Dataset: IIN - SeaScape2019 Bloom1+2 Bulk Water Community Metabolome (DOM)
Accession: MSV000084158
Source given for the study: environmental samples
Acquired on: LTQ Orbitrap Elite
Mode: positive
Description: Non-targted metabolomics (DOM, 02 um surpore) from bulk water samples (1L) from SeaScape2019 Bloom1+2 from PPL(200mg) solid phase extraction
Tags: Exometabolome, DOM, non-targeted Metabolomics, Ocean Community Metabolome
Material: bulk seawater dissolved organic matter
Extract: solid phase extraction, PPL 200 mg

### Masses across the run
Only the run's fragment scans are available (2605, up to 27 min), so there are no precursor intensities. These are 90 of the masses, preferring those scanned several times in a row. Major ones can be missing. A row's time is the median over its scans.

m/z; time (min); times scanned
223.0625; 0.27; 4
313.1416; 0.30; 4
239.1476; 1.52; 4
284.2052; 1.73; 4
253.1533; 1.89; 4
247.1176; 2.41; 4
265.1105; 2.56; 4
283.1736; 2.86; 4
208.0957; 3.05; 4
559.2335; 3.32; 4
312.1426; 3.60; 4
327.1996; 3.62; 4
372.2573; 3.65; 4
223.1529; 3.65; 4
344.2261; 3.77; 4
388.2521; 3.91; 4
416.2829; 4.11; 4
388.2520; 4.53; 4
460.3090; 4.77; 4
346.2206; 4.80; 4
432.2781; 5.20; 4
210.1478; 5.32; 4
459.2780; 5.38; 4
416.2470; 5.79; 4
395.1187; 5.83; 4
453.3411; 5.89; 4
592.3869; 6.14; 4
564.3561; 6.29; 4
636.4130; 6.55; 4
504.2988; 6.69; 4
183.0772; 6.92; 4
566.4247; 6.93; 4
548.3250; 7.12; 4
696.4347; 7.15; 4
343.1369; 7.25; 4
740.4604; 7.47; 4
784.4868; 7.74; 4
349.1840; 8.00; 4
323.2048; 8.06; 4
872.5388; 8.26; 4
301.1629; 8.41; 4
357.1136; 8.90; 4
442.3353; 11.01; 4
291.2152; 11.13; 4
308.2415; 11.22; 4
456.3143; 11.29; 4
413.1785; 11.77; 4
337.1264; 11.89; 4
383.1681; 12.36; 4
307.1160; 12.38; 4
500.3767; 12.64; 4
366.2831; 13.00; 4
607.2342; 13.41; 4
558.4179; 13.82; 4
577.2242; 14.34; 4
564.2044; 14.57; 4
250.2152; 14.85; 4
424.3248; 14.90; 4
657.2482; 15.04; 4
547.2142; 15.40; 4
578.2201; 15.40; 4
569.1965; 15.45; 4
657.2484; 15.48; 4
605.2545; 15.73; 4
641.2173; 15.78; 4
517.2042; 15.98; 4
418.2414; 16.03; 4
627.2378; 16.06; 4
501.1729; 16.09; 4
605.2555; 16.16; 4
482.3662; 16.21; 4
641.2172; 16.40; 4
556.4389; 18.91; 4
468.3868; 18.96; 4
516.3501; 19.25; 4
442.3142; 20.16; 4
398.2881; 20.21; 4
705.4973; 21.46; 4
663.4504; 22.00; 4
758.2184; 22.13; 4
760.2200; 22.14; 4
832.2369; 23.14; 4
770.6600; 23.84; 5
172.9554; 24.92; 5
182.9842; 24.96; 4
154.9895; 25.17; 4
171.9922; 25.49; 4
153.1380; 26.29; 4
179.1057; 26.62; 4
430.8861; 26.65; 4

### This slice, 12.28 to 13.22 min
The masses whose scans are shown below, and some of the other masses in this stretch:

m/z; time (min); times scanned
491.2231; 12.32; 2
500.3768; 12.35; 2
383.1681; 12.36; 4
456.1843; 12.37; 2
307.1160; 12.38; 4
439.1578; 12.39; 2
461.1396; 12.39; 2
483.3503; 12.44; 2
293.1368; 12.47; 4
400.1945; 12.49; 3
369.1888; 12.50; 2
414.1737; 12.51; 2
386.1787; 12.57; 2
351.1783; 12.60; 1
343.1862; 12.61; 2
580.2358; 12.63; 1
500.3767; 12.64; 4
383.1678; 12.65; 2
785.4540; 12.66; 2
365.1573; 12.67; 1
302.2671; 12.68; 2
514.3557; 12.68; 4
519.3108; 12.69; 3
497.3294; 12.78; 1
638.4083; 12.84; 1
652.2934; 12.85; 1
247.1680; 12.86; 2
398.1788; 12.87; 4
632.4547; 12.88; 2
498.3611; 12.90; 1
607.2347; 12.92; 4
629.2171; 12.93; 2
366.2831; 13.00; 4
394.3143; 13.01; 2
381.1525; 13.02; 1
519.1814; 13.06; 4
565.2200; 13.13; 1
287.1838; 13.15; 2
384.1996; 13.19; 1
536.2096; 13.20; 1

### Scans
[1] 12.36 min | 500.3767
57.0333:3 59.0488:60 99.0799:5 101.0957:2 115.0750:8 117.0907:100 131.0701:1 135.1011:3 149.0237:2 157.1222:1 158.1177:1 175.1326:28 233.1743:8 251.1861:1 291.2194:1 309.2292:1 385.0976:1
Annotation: [M+NH4]+ of C24H50O9, probably PPG (8), CC(O)COC(C)COC(C)COC(C)COC(C)COC(C)COC(C)COC(C)CO. Class: Organooxygen compounds.
Candidates for C24H50O9 [M+NH4]+, with the chance of each: PPG (8), CC(O)COC(C)COC(C)COC(C)COC(C)COC(C)COC(C)COC(C)CO: 0.71; CC(O)COC(C)COC(C)COC(C)COCC(C)OCC(C)OCC(C)OCC(C)O: 0.06; not listed: 0.23
Fragment ions: m/z 59.0488 C3H7O+; m/z 99.0799 C6H11O+; m/z 115.0750 C6H11O2+; m/z 117.0907 C6H13O2+; m/z 175.1326 C9H19O3+; m/z 233.1743 C12H25O4+

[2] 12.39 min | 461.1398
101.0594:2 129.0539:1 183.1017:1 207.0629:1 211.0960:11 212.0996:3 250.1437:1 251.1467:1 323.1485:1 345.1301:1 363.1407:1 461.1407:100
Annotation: Ion formula probably C21H26NaO10+. This scan alone may not settle the call.
Fragment ions: m/z 101.0594 C5H9O2+; m/z 129.0539 C6H9O3+; m/z 183.1017 C10H15O3+; m/z 207.0629 C9H12NaO4+; m/z 211.0960 C11H15O4+; m/z 323.1485 C17H23O6+; m/z 345.1301 C17H22NaO6+; m/z 363.1407 C17H24NaO7+ loss of C4H2O3; m/z 461.1407 precursor

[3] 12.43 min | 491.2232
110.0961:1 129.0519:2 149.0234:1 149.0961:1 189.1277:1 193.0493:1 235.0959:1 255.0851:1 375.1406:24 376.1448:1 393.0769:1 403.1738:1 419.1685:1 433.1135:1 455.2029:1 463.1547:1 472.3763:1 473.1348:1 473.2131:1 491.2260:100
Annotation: Ion formula probably C24H36NaO9+.
Fragment ions: m/z 129.0519 C4H10NaO3+; m/z 193.0493 C10H9O4+; m/z 375.1406 C18H24NaO7+; m/z 491.2260 precursor

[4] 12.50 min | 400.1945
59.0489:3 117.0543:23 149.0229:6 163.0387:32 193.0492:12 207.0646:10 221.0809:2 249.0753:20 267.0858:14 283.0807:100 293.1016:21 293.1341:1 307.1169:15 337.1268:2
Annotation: Ion C19H30NO8+, likely [M+NH4]+ of C19H26O8; structure open.
Fragment ions: m/z 117.0543 C5H9O3+; m/z 149.0229 C8H5O3+; m/z 163.0387 C9H7O3+; m/z 193.0492 C10H9O4+; m/z 207.0646 C11H11O4+; m/z 267.0858 C13H15O6+; m/z 283.0807 C13H15O7+; m/z 307.1169 C16H19O6+

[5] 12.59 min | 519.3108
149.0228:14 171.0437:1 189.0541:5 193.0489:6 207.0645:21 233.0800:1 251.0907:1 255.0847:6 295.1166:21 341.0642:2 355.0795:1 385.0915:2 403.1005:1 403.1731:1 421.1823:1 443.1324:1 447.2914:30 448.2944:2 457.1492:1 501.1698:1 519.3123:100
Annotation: Ion C24H48NaO10+, likely [M+Na]+ of C24H48O10; structure open. Class: Carboxylic acids and derivatives. This scan alone may not settle the call.
Candidates for C24H48O10 [M+Na]+, with the chance of each: CC(O)COC(C)COC(C)COC(C)COC(C)COC(C)COC(C)COCCC(=O)O: 0.16; CC(O)COC(C)COC(C)COC(C)COC(C)COC(C)COC(C)COC(C)C(=O)O (in silico): 0.03; not listed: 0.81
Fragment ions: m/z 149.0228 C8H5O3+; m/z 189.0541 C11H9O3+; m/z 193.0489 C10H9O4+; m/z 207.0645 C11H11O4+; m/z 233.0800 C13H13O4+; m/z 255.0847 C12H15O6+; m/z 447.2914 C21H44NaO8+ loss of C3H4O2; m/z 519.3123 precursor

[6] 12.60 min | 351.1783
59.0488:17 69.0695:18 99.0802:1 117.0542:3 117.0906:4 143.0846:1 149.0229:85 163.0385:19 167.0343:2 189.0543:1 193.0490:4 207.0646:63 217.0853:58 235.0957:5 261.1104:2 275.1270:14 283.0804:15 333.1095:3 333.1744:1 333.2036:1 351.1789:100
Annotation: Ion formula probably C19H27O6+. Class: Benzene and substituted derivatives.
Fragment ions: m/z 59.0488 C3H7O+; m/z 69.0695 C5H9+; m/z 117.0542 C5H9O3+; m/z 117.0906 C6H13O2+; m/z 149.0229 C8H5O3+; m/z 163.0385 C9H7O3+; m/z 193.0490 C10H9O4+; m/z 207.0646 C11H11O4+; m/z 217.0853 C13H13O3+; m/z 235.0957 C13H15O4+; m/z 275.1270 C16H19O4+ loss of C3H8O2; m/z 351.1789 precursor

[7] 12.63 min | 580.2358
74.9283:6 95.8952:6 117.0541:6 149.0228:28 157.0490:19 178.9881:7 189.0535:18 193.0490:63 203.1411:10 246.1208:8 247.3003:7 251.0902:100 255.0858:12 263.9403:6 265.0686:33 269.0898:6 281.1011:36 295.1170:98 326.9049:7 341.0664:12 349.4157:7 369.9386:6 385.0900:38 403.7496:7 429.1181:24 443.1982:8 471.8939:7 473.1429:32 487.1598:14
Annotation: Ion C28H38NO12+, likely [M+NH4]+ of C28H34O12; structure open.
Fragment ions: m/z 117.0541 C5H9O3+; m/z 149.0228 C8H5O3+; m/z 157.0490 C7H9O4+; m/z 189.0535 C11H9O3+; m/z 193.0490 C10H9O4+; m/z 251.0902 C13H15O5+; m/z 255.0858 C12H15O6+; m/z 281.1011 C14H17O6+; m/z 295.1170 C15H19O6+

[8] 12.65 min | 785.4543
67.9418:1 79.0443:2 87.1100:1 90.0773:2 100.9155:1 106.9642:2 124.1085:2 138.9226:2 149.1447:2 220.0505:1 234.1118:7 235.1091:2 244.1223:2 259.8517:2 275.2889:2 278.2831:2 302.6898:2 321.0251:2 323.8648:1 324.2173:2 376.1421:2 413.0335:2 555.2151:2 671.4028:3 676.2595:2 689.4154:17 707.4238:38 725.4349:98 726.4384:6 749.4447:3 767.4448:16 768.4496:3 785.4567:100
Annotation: Precursor loses H2O to 767.4448, C2H4O2 to 725.4349. No formula scored well. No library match.

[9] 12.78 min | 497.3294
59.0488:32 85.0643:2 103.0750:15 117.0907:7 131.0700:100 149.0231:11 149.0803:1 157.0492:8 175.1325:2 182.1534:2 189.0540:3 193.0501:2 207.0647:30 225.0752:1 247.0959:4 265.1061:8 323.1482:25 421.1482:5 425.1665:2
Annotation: Ion formula probably C24H49O10+.
Fragment ions: m/z 59.0488 C3H7O+; m/z 103.0750 C5H11O2+; m/z 117.0907 C6H13O2+; m/z 131.0700 C6H11O3+; m/z 149.0231 C8H5O3+; m/z 157.0492 C7H9O4+; m/z 207.0647 C11H11O4+; m/z 247.0959 C14H15O4+; m/z 265.1061 C14H17O5+

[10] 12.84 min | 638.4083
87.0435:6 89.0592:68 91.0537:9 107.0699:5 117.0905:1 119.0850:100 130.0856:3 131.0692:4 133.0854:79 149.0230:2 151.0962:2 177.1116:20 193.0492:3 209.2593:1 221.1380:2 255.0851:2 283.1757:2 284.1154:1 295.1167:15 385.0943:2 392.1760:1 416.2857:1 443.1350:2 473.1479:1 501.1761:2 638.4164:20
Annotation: Tentative formulas, best first: C31H60NO12+ 0.70. Top candidate: [M+NH4]+ of C31H56O12. Under C31H60NO12+: fragments: 295.1167 C15H19O6+, 177.1116 C8H17O4+, 133.0854 C6H13O3+, 119.0850 C9H11+, 107.0699 C4H11O3+, 91.0537 C7H7+, 89.0592 C4H9O2+, 87.0435 C4H7O2+. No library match.

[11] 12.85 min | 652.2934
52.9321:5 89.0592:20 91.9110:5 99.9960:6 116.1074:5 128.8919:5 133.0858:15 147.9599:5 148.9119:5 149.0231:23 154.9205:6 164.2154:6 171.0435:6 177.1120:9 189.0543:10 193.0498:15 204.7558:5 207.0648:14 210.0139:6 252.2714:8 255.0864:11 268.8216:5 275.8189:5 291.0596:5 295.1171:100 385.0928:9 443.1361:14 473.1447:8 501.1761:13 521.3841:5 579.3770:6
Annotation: By mass alone: 133.0858 C6H13O3+, 89.0592 C4H9O2+. No formula scored well. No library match.

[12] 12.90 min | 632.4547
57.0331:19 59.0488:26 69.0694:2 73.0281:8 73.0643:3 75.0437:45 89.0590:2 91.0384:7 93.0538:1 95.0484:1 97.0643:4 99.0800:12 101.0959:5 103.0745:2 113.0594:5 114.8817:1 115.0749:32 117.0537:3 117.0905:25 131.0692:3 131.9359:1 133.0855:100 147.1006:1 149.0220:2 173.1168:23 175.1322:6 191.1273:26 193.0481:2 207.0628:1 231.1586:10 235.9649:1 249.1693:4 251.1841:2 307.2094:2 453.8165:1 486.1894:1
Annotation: Tentatively CC(O)COC(C)COC(C)COC(COCC(C)OCC(C)OC(C)CO)COCC(C)OCC(C)OC(C)CO or a related isomer (C30H62O12, [M+NH4]+).
Fragment ions: m/z 57.0331 C3H5O+; m/z 59.0488 C3H7O+; m/z 73.0281 C3H5O2+; m/z 75.0437 C3H7O2+; m/z 91.0384 C3H7O3+; m/z 97.0643 C6H9O+; m/z 99.0800 C6H11O+; m/z 101.0959 C6H13O+; m/z 113.0594 C6H9O2+; m/z 115.0749 C6H11O2+; m/z 117.0905 C6H13O2+; m/z 133.0855 C6H13O3+; m/z 173.1168 C9H17O3+; m/z 175.1322 C9H19O3+; m/z 191.1273 C9H19O4+; m/z 231.1586 C12H23O4+

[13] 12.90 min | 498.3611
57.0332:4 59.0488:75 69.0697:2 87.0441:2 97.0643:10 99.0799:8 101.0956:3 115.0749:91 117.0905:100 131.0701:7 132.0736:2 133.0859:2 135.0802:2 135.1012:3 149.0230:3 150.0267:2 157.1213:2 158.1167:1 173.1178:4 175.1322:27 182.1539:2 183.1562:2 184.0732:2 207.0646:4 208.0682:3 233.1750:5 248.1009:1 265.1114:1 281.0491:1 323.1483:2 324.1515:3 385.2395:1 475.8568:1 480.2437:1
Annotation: Ion C24H52NO9+, likely [M+NH4]+ of C24H48O9; structure open. Class: Organooxygen compounds.
Fragment ions: m/z 57.0332 C3H5O+; m/z 59.0488 C3H7O+; m/z 97.0643 C6H9O+; m/z 99.0799 C6H11O+; m/z 115.0749 C6H11O2+; m/z 117.0905 C6H13O2+; m/z 131.0701 C6H11O3+; m/z 175.1322 C9H19O3+; m/z 207.0646 C11H11O4+

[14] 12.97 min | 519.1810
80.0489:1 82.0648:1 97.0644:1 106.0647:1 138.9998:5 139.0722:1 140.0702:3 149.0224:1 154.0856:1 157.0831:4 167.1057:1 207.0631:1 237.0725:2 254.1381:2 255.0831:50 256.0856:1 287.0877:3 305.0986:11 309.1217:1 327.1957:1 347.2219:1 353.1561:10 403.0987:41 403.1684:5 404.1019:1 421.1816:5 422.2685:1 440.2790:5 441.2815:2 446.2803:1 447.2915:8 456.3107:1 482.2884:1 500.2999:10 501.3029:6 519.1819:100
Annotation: Ion C24H32NaO11+, likely [M+Na]+ of C24H32O11; structure open. Class: Carboxylic acids and derivatives. This scan alone may not settle the call.
Fragment ions: m/z 138.9998 C4H4NaO4+; m/z 157.0831 C6H14NaO3+; m/z 255.0831 C10H16NaO6+; m/z 287.0877 C14H16NaO5+; m/z 305.0986 C14H18NaO6+; m/z 353.1561 C16H26NaO7+; m/z 403.0987 C18H20NaO9+; m/z 421.1816 C20H30NaO8+ loss of C4H2O3; m/z 519.1819 precursor

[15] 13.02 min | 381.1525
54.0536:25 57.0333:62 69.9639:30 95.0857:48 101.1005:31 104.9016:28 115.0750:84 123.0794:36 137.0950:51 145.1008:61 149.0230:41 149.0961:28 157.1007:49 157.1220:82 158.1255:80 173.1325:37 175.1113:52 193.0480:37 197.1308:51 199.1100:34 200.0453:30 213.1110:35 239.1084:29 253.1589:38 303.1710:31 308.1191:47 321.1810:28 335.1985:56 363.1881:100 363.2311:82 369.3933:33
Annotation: Ion formula probably C19H25O8+. Another ion of the same compound would help confirm this.
Fragment ions: m/z 57.0333 C3H5O+; m/z 95.0857 C7H11+; m/z 115.0750 C6H11O2+; m/z 123.0794 C8H11O+; m/z 137.0950 C9H13O+; m/z 145.1008 C11H13+; m/z 149.0230 C8H5O3+; m/z 149.0961 C10H13O+; m/z 157.1007 C12H13+; m/z 157.1220 C9H17O2+; m/z 173.1325 C13H17+; m/z 175.1113 C12H15O+; m/z 193.0480 C10H9O4+; m/z 200.0453 C12H8O3+•; m/z 213.1110 C11H17O4+

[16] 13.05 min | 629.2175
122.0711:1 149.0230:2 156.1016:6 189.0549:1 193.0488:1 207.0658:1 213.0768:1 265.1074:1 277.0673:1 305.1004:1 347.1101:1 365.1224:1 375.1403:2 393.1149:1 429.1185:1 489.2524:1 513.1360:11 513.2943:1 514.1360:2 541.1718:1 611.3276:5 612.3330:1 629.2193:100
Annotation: Ion C30H38NaO13+, likely [M+Na]+ of C30H38O13; structure open.

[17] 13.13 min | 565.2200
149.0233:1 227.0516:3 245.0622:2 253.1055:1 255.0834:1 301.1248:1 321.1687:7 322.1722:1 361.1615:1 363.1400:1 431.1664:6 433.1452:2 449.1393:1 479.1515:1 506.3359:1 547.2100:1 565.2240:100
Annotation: Ion C26H38NaO12+, likely [M+Na]+ of C26H38O12; structure open.
Fragment ions: m/z 149.0233 C8H5O3+; m/z 227.0516 C8H12NaO6+; m/z 245.0622 C8H14NaO7+; m/z 253.1055 C13H17O5+; m/z 255.0834 C10H16NaO6+; m/z 301.1248 C12H22NaO7+; m/z 321.1687 C18H25O5+; m/z 361.1615 C18H26NaO6+; m/z 363.1400 C17H24NaO7+; m/z 431.1664 C21H28NaO8+; m/z 433.1452 C20H26NaO9+; m/z 449.1393 C20H26NaO10+; m/z 479.1515 C21H28NaO11+ loss of C5H10O; m/z 565.2240 precursor

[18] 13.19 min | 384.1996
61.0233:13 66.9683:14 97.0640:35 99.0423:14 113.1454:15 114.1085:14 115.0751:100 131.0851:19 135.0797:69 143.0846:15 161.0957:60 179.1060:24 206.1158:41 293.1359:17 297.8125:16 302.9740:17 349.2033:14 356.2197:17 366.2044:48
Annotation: Ion formula probably C19H30NO7+.
Fragment ions: m/z 97.0640 C6H9O+; m/z 115.0751 C6H11O2+; m/z 131.0851 C10H11+; m/z 135.0797 C9H11O+; m/z 143.0846 C11H11+; m/z 161.0957 C11H13O+; m/z 179.1060 C11H15O2+

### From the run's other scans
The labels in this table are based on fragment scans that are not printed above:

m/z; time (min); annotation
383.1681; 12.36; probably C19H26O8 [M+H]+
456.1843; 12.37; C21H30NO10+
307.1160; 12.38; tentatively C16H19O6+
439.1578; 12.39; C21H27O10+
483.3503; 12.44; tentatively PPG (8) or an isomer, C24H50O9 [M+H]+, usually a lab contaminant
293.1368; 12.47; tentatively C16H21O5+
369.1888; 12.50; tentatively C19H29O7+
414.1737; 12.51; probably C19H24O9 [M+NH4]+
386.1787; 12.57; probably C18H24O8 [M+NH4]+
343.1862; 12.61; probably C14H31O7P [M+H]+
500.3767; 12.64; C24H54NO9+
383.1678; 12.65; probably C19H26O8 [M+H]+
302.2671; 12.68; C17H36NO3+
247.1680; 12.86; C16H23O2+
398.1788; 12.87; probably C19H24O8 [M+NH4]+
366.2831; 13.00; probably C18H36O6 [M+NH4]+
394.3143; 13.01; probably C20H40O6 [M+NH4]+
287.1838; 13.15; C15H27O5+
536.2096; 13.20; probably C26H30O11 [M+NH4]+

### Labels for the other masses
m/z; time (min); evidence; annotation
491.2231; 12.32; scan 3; tentatively C24H36NaO9+
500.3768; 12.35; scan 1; likely PPG (8), C24H50O9 [M+NH4]+, usually a lab contaminant
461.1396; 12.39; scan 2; tentatively C21H26NaO10+
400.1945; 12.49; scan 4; probably C19H26O8 [M+NH4]+
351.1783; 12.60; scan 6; tentatively C19H27O6+
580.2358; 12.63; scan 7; probably C28H34O12 [M+NH4]+
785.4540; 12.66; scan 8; no label
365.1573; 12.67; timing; probably [M+H-H2O]+ of the molecule that gives 383.1678 (C19H26O8)
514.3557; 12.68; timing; probably [M+NH4]+ of the molecule that gives 519.3108 (C24H48O10)
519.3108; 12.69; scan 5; probably C24H48O10 [M+Na]+
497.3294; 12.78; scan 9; tentatively C24H49O10+
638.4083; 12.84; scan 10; no label
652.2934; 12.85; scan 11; no label
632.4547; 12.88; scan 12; tentatively CC(O)COC(C)COC(C)COC(COCC(C)OCC(C)OC(C)CO)COCC(C)OCC(C)OC(C)CO or an isomer, C30H62O12 [M+NH4]+, usually a lab contaminant
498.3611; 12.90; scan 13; probably C24H48O9 [M+NH4]+
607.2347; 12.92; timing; probably [M+H]+ of the molecule that gives 629.2171 (C30H38O13)
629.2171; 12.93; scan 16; probably C30H38O13 [M+Na]+
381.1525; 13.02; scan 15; tentatively C19H25O8+
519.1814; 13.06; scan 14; probably C24H32O11 [M+Na]+
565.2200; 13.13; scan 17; probably C26H38O12 [M+Na]+
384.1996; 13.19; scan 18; tentatively C19H30NO7+

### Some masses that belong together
- At 12.65 min, 2 masses probably come from one molecule, C19H26O8: 383.1678 [M+H]+ and 365.1573 [M+H-H2O]+.
- At 12.69 min, 2 masses probably come from one molecule, C24H48O10: 519.3108 [M+Na]+ and 514.3557 [M+NH4]+.
- At 12.93 min, 2 masses probably come from one molecule, C30H38O13: 629.2171 [M+Na]+ and 607.2347 [M+H]+.